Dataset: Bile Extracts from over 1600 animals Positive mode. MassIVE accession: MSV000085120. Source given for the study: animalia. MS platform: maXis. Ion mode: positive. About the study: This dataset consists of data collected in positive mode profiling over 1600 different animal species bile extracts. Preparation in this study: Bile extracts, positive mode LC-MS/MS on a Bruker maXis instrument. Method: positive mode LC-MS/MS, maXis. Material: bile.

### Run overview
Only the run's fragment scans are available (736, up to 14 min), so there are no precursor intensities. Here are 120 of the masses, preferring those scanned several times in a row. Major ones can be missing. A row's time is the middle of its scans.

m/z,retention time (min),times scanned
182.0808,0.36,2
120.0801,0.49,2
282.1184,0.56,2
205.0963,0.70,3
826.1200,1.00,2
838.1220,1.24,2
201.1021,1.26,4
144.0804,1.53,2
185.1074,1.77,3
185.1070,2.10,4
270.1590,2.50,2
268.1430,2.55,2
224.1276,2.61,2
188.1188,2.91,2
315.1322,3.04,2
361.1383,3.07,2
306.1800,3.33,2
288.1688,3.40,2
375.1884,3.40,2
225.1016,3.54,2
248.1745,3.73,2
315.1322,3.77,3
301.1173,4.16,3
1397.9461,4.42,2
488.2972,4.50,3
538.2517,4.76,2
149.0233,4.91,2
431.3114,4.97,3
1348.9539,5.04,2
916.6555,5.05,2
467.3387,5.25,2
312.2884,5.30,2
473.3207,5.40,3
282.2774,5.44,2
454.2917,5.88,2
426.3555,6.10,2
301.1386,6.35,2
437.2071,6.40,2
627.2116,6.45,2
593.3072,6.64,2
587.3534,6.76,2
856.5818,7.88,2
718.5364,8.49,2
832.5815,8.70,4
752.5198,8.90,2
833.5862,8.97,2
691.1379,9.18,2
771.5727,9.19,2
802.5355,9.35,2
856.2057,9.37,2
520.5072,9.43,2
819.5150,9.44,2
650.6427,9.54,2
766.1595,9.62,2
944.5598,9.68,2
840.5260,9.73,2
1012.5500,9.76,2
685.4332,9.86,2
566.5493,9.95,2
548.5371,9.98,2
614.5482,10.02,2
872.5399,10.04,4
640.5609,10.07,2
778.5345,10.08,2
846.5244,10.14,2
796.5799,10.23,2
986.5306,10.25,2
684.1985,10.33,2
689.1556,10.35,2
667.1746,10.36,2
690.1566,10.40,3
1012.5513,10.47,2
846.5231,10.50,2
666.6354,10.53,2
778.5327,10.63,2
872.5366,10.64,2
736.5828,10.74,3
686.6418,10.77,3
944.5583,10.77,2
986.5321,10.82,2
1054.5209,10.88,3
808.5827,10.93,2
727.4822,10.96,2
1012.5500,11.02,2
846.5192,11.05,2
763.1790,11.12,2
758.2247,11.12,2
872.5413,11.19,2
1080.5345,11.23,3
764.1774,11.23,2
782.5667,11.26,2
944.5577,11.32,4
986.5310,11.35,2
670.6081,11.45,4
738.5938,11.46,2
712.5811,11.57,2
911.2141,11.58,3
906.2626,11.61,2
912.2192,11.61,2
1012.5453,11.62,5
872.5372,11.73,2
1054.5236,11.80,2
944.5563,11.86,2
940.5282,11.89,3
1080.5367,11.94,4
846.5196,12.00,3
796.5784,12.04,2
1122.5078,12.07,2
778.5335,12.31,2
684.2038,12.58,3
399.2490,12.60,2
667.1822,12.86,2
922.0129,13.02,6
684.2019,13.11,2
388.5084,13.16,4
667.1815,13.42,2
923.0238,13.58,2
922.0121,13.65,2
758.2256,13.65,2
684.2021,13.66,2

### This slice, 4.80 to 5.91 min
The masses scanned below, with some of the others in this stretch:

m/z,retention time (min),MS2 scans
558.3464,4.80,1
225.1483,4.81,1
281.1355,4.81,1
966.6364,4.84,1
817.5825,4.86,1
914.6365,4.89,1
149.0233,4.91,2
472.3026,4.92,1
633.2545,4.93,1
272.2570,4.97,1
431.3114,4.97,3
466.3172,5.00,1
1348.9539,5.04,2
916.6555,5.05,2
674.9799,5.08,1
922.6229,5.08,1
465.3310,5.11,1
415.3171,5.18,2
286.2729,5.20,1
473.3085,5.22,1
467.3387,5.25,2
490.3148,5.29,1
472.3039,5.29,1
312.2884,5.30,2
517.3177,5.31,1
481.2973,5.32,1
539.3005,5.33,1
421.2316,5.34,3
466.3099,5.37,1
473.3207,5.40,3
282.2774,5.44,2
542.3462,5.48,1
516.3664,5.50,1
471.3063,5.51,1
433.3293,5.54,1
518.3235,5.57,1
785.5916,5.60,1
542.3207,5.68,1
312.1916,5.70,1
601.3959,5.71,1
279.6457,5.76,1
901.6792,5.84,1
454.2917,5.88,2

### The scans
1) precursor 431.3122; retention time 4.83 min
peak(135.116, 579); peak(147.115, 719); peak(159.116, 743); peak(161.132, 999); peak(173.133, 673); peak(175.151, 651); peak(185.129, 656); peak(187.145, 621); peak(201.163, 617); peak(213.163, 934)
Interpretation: The ion is C27H43O4+. Estimated probability 0.92.
Assigned peaks: 135.116 = C10H15+; 147.115 = C11H15+; 159.116 = C12H15+; 161.132 = C12H17+; 173.133 = C13H17+; 201.163 = C15H21+; 213.163 = C16H21+

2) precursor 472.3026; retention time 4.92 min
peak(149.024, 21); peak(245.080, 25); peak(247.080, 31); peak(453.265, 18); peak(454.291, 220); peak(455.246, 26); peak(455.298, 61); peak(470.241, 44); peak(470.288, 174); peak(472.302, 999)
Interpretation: The ion is C26H43NNaO5+. Estimated probability 0.95. Likely class: Steroids and steroid derivatives. This scan alone may not settle the call.
Structure candidates for C26H43NO5 [M+Na]+, most likely first: glycodeoxycholic acid, CC(CCC(=O)NCC(=O)O)C1CCC2C3CCC4CC(O)CCC4(C)C3CC(O)C12C: 0.10; Glycohyodeoxycholic acid, CC(CCC(=O)NCC(=O)O)C1CCC2C3CC(O)C4CC(O)CCC4(C)C3CCC12C: 0.04; none of these: 0.86
Assigned peaks: 149.024 = C8H5O3+; 245.080 = C14H13O4+; 454.291 = C26H41NNaO4+; 472.302 = precursor

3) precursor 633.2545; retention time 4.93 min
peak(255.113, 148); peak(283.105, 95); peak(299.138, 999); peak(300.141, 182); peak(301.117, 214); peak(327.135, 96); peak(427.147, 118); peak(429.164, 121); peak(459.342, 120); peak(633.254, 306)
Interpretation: Best ion formula, uncertain: C33H37N4O9+. Estimated probability 0.66.
Assigned peaks: 255.113 = C15H15N2O2+; 299.138 = C17H19N2O3+; 301.117 = C16H17N2O4+; 633.254 = precursor

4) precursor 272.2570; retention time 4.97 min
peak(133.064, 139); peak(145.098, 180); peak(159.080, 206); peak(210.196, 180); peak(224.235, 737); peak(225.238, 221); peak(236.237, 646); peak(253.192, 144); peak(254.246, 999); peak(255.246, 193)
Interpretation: Ion C16H34NO2+, likely [M+H]+ of C16H33NO2; structure open. Much of the strong signal is not assigned to this ion.

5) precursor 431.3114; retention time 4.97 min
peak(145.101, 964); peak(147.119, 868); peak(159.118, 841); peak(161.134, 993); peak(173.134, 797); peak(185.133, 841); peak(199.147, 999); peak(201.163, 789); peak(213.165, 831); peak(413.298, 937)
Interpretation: The ion is C27H43O4+. This scan alone may not settle the call.

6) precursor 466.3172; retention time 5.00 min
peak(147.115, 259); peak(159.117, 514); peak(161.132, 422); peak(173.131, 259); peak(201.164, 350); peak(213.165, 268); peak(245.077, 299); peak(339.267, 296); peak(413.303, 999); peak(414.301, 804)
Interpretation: The ion is C26H44NO6+. Estimated probability 0.99. Likely class: Steroids and steroid derivatives.
Assigned peaks: 147.115 = C11H15+; 159.117 = C12H15+; 161.132 = C12H17+; 173.131 = C13H17+; 201.164 = C15H21+; 213.165 = C16H21+; 339.267 = C24H35O+

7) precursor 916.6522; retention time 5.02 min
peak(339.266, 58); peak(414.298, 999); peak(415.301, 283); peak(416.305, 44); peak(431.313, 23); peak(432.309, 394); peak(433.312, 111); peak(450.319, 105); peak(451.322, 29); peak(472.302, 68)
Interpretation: Best ion formula, uncertain: C52H90N3O10+. This ion alone may not settle the call. Estimated probability 0.84.
Assigned peaks: 339.266 = C24H35O+

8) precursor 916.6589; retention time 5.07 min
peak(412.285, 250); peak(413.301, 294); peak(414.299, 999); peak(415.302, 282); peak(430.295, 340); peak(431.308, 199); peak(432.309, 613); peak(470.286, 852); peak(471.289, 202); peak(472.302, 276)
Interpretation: Best ion formula, uncertain: C52H90N3O10+. This ion alone may not settle the call. Estimated probability 0.85.
Assigned peaks: 412.285 = C26H38NO3+; 414.299 = C26H40NO3+; 430.295 = C26H40NO4+

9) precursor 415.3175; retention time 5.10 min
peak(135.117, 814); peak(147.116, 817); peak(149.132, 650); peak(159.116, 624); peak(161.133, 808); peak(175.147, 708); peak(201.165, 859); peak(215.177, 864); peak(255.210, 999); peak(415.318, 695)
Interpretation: The ion is C27H43O3+. Estimated probability 1.00. Likely class: Steroids and steroid derivatives.
Assigned peaks: 135.117 = C10H15+; 147.116 = C11H15+; 149.132 = C11H17+; 159.116 = C12H15+; 161.133 = C12H17+; 175.147 = C13H19+; 201.165 = C15H21+; 215.177 = C16H23+; 255.210 = C19H27+; 415.318 = precursor

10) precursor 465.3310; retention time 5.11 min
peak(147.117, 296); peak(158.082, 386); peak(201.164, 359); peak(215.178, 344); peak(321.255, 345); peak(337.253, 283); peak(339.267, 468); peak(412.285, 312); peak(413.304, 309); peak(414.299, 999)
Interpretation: Best ion formula, uncertain: C26H45N2O5+. This scan alone may not settle the call. Estimated probability 0.70.
Assigned peaks: 147.117 = C11H15+; 158.082 = C7H12NO3+; 201.164 = C15H21+; 215.178 = C16H23+; 337.253 = C24H33O+; 339.267 = C24H35O+; 412.285 = C26H38NO3+

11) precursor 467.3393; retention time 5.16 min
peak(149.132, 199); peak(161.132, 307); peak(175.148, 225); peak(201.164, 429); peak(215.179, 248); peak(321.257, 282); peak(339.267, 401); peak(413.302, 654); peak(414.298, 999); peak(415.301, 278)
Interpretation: The ion is C27H47O6+. This ion alone may not settle the call. Estimated probability 0.95.
Assigned peaks: 149.132 = C11H17+; 161.132 = C12H17+; 175.148 = C13H19+; 201.164 = C15H21+; 215.179 = C16H23+; 321.257 = C24H33+; 339.267 = C24H35O+; 413.302 = C27H41O3+

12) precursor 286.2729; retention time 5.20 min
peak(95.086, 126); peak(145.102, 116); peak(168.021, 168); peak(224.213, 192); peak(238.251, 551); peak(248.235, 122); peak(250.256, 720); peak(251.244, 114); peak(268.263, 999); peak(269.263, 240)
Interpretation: Ion C17H36NO2+, likely [M+H]+ of C17H35NO2; structure open. Estimated probability 0.79.
Assigned peaks: 95.086 = C7H11+; 238.251 = C16H32N+; 268.263 = C17H34NO+

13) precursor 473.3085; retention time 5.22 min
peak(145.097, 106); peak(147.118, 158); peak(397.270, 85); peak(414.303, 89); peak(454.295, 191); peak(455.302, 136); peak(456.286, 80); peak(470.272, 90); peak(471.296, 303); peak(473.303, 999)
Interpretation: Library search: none. No formula scored well.

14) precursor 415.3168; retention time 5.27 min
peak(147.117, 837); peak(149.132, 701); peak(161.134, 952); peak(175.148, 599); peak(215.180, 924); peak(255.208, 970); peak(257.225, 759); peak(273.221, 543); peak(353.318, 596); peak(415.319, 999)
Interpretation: Ion C27H43O3+, likely [M+H]+ of C27H42O3; structure open. Estimated probability 0.71.
Assigned peaks: 147.117 = C11H15+; 149.132 = C11H17+; 175.148 = C13H19+; 215.180 = C16H23+; 255.208 = C19H27+; 257.225 = C19H29+; 273.221 = C19H29O+; 353.318 = C26H41+; 415.319 = precursor

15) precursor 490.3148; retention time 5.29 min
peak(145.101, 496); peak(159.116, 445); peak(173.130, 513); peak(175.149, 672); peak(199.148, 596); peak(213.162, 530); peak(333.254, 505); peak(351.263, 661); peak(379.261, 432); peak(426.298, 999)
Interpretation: The ion is C28H44NO6+. Estimated probability 0.99.
Assigned peaks: 145.101 = C11H13+; 159.116 = C12H15+; 175.149 = C13H19+; 199.148 = C15H19+; 213.162 = C16H21+; 333.254 = C25H33+; 379.261 = C26H35O2+; 426.298 = C27H40NO3+

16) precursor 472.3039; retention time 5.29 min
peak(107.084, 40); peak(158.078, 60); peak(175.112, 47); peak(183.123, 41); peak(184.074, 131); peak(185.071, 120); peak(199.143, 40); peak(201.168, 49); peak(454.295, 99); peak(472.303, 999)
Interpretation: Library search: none. No formula scored well. Neutral losses: H2O to 454.295.

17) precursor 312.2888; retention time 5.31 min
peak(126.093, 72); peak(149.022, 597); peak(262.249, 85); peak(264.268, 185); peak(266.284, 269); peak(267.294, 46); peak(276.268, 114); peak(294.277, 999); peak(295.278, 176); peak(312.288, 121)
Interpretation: Best ion formula, uncertain: C19H38NO2+. This scan alone may not settle the call. Estimated probability 0.82.
Assigned peaks: 264.268 = C18H34N+; 266.284 = C18H36N+; 276.268 = C19H34N+; 294.277 = C19H36NO+; 312.288 = precursor

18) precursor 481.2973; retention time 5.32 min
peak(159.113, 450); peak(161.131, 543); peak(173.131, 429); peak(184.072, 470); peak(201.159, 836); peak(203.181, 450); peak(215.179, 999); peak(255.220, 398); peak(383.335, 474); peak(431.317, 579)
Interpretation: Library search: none. No formula scored well.

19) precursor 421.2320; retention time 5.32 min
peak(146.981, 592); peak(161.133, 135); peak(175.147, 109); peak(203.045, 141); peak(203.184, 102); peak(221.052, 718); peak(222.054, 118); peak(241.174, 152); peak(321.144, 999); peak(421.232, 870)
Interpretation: Tentatively Tri(butoxyethyl)phosphate, CCCCOCCOP(=O)(OCCOCCCC)OCCOCCCC (C18H39O7P, [M+Na]+). Estimated probability 0.58.
Structure candidates for C18H39O7P [M+Na]+, most likely first: Tri(butoxyethyl)phosphate, CCCCOCCOP(=O)(OCCOCCCC)OCCOCCCC: 0.63; none of these: 0.37
Assigned peaks: 146.981 = C2H5NaO4P+; 161.133 = C12H17+; 175.147 = C13H19+; 321.144 = C12H27NaO6P+; 421.232 = precursor

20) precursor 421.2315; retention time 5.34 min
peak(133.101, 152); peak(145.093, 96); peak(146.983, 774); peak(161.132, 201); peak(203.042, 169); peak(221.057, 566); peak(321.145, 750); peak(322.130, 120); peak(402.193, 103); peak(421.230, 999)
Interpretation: [M+Na]+ of C18H39O7P, probably Tri(butoxyethyl)phosphate, CCCCOCCOP(=O)(OCCOCCCC)OCCOCCCC. Estimated probability 0.82.
Structure candidates for C18H39O7P [M+Na]+, most likely first: Tri(butoxyethyl)phosphate, CCCCOCCOP(=O)(OCCOCCCC)OCCOCCCC: 0.85; tris[2-(2-methylpropoxy)ethyl] phosphate, CC(C)COCCOP(=O)(OCCOCC(C)C)OCCOCC(C)C: 0.04; none of these: 0.11
Assigned peaks: 133.101 = C10H13+; 146.983 = C4H4O4P+; 161.132 = C12H17+; 203.042 = C6H13NaO4P+; 321.145 = C12H27NaO6P+; 421.230 = precursor

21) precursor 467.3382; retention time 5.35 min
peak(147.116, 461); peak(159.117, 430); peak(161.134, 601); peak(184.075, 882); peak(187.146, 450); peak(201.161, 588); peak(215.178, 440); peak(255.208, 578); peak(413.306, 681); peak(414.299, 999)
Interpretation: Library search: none. No formula scored well. Neutral losses: 3 H2O to 413.306. Fragments with one fitting formula: 159.117 C12H15+.

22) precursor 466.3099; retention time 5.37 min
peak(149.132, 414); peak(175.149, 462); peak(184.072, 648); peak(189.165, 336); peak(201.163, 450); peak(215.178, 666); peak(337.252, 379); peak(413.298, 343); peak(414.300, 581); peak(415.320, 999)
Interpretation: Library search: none. No formula scored well. Fragments with one fitting formula: 149.132 C11H17+.

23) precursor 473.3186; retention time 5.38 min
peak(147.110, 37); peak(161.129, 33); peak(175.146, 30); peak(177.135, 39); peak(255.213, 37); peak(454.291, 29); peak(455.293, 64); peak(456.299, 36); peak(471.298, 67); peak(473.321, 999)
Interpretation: Best ion formula, uncertain: C27H46NaO5+. This scan alone may not settle the call.

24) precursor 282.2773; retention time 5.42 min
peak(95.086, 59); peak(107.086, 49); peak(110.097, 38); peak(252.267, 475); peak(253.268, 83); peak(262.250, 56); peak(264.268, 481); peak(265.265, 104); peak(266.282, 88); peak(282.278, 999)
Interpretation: Ion C18H36NO+, likely [M+H]+ of C18H35NO; structure open. This scan alone may not settle the call. Estimated probability 0.76.
Assigned peaks: 95.086 = C7H11+; 107.086 = C8H11+; 110.097 = C7H12N+; 252.267 = C17H34N+; 264.268 = C18H34N+; 282.278 = precursor

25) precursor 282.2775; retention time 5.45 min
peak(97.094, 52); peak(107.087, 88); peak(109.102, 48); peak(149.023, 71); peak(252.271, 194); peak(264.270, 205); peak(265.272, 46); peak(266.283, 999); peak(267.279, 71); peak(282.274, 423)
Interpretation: The ion is C18H36NO+. This scan alone may not settle the call.

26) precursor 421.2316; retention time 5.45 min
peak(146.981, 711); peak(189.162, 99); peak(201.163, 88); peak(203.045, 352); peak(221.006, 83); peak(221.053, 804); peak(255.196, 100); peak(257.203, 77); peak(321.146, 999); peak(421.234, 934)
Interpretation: Ion C18H39NaO7P+, likely [M+Na]+ of C18H39O7P; structure open. Estimated probability 0.93. Likely class: Organic phosphoric acids and derivatives.
Structure candidates for C18H39O7P [M+Na]+, most likely first: Tri(butoxyethyl)phosphate, CCCCOCCOP(=O)(OCCOCCCC)OCCOCCCC: 0.16; none of these: 0.84
Assigned peaks: 146.981 = C2H5NaO4P+; 255.196 = C15H27O3+; 421.234 = precursor

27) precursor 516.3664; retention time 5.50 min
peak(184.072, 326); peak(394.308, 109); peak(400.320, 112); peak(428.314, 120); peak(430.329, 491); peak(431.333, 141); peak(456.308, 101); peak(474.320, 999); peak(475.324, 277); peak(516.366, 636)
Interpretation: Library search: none. Tentative formulas, best first: C31H50NO5+ 0.55. If C31H50NO5+: fragments: 474.320 C28H44NO5+, 456.308 C28H42NO4+, 430.329 C27H44NO3+, 428.314 C27H42NO3+, 400.320 C26H42NO2+, 394.308 C27H40NO+. Neutral losses: C3H6 to 474.320.

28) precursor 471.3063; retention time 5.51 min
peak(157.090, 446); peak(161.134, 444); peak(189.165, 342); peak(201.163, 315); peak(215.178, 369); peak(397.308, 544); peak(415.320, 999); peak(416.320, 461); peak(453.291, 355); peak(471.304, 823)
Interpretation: The ion is C27H44NaO5+. This ion alone may not settle the call. Estimated probability 0.93.
Assigned peaks: 189.165 = C14H21+; 201.163 = C15H21+; 215.178 = C16H23+; 471.304 = precursor

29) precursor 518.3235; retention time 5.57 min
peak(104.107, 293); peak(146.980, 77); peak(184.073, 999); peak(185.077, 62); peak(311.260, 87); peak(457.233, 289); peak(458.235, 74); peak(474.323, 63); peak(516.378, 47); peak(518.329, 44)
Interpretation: Probably LPC 18:3, C26H48NO7P, as [M+H]+. Estimated probability 0.73.
Assigned peaks: 104.107 = C5H14NO+; 184.073 = C5H15NO4P+

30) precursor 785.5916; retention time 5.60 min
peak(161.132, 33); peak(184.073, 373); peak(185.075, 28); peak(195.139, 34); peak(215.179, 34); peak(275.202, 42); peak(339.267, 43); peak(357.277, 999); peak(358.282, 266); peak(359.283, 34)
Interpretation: Neutral formula C24H40O4 ([2M+H]+); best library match ChenoDeoxyCholic acid, SMILES CC(CCC(=O)O)C1CCC2C3C(O)CC4CC(O)CCC4(C)C3CCC12C. Ambiguous: Hyodeoxycholic acid (CC(CCC(=O)O)C1CCC2C3CC(O)C4CC(O)CCC4(C)C3CCC12C) fits too. Compound class: Steroids and steroid derivatives.
Assigned peaks: 161.132 = C12H17+; 195.139 = C12H19O2+; 215.179 = C16H23+; 275.202 = C18H27O2+; 339.267 = C24H35O+; 357.277 = C24H37O2+

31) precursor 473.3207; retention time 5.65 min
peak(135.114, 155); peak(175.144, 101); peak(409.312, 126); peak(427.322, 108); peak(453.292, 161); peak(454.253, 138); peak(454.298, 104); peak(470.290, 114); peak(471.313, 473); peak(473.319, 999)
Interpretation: Best ion formula, uncertain: C27H46NaO5+. This scan alone may not settle the call.

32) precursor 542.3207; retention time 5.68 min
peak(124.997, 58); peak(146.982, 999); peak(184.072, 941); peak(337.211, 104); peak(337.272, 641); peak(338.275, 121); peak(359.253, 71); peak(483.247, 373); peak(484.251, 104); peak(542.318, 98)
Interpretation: Best ion formula, uncertain: C26H50NNaO7P+. Estimated probability 0.87. Likely class: Glycerophospholipids.
Assigned peaks: 146.982 = C2H5NaO4P+; 337.211 = C16H34O5P+; 359.253 = C21H36NaO3+; 483.247 = C23H41NaO7P+; 542.318 = precursor

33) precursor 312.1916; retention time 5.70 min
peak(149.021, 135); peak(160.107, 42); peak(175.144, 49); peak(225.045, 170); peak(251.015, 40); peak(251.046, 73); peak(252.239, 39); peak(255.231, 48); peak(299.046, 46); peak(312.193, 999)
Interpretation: The ion is C18H27NNaO2+. This ion alone may not settle the call.

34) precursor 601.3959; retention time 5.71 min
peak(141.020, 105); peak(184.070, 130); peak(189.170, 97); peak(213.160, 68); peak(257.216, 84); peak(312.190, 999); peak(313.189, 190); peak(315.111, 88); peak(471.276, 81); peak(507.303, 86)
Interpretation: Best ion formula, uncertain: C31H58N2O7P+. This ion alone may not settle the call. Estimated probability 0.67.
Assigned peaks: 213.160 = C11H21N2O2+; 312.190 = C13H31NO5P+

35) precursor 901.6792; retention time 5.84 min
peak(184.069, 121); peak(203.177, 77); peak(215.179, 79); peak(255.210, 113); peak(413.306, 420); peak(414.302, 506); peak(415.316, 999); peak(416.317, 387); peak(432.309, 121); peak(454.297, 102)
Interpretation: Best ion formula, uncertain: C54H93O10+. Estimated probability 0.88. Likely class: Steroids and steroid derivatives.
Structure candidates for C27H46O5 [2M+H]+, most likely first: 3alpha,7alpha,24-trihydroxy-5beta-cholestan-26-oic acid, CC(CCC(O)C(C)C(=O)O)C1CCC2C3C(O)CC4CC(O)CCC4(C)C3CCC12C: 0.06; 3alpha,12alpha,24R-Trihydroxy-5beta-cholestan-26-oic acid, CC(CCC(O)C(C)C(=O)O)C1CCC2C3CCC4CC(O)CCC4(C)C3CC(O)C12C: 0.05; none of these: 0.89
Assigned peaks: 215.179 = C16H23+; 255.210 = C19H27+; 413.306 = C27H41O3+; 415.316 = C27H43O3+

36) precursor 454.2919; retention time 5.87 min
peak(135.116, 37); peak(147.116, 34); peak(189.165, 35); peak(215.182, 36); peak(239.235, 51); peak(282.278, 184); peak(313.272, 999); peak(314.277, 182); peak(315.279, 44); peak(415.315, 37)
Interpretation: LPE 16:0, C21H44NO7P, [M+H]+; lysophosphatidylethanolamine by its class-specific fragments.
Assigned peaks: 239.235 = C16H31O+; 282.278 = C18H36NO+; 313.272 = C19H37O3+

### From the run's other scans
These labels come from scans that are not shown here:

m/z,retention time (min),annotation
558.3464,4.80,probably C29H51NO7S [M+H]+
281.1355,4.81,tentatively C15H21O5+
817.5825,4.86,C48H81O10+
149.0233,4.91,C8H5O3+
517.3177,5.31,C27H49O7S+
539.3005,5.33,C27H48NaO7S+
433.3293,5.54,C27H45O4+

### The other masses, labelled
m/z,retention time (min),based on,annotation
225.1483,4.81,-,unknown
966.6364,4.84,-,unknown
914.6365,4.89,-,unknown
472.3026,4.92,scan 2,probably C26H43NNaO5+
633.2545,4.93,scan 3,tentatively C33H37N4O9+
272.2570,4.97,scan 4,probably C16H33NO2 [M+H]+ (the spectrum may be mixed)
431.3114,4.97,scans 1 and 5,C27H43O4+
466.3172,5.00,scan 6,C26H44NO6+
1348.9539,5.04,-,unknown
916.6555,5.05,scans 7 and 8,tentatively C52H90N3O10+
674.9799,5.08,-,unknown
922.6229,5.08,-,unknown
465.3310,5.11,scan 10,tentatively C26H45N2O5+
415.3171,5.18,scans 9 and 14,probably C27H42O3 [M+H]+
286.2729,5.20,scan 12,probably C17H35NO2 [M+H]+
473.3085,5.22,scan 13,unknown
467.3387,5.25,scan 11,probably C27H47O6+
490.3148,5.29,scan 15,C28H44NO6+
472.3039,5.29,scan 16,unknown
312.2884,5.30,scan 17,tentatively C19H38NO2+
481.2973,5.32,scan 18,unknown
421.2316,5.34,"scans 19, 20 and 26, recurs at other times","likely Tri(butoxyethyl)phosphate, C18H39O7P [M+Na]+, usually a lab contaminant (perhaps background, or a peak's tail)"
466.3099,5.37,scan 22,unknown
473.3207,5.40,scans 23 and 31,tentatively C27H46NaO5+
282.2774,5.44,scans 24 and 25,probably C18H35NO [M+H]+
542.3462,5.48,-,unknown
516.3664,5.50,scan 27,unknown
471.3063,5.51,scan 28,probably C27H44NaO5+
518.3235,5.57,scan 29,"likely LPC 18:3, C26H48NO7P [M+H]+"
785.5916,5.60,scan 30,"putatively ChenoDeoxyCholic acid or an isomer, C24H40O4 [2M+H]+"
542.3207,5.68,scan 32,tentatively C26H50NNaO7P+
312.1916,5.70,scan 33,probably C18H27NNaO2+
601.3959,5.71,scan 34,tentatively C31H58N2O7P+
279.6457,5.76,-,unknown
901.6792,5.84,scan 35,tentatively C54H93O10+
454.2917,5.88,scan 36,"LPE 16:0, C21H44NO7P [M+H]+"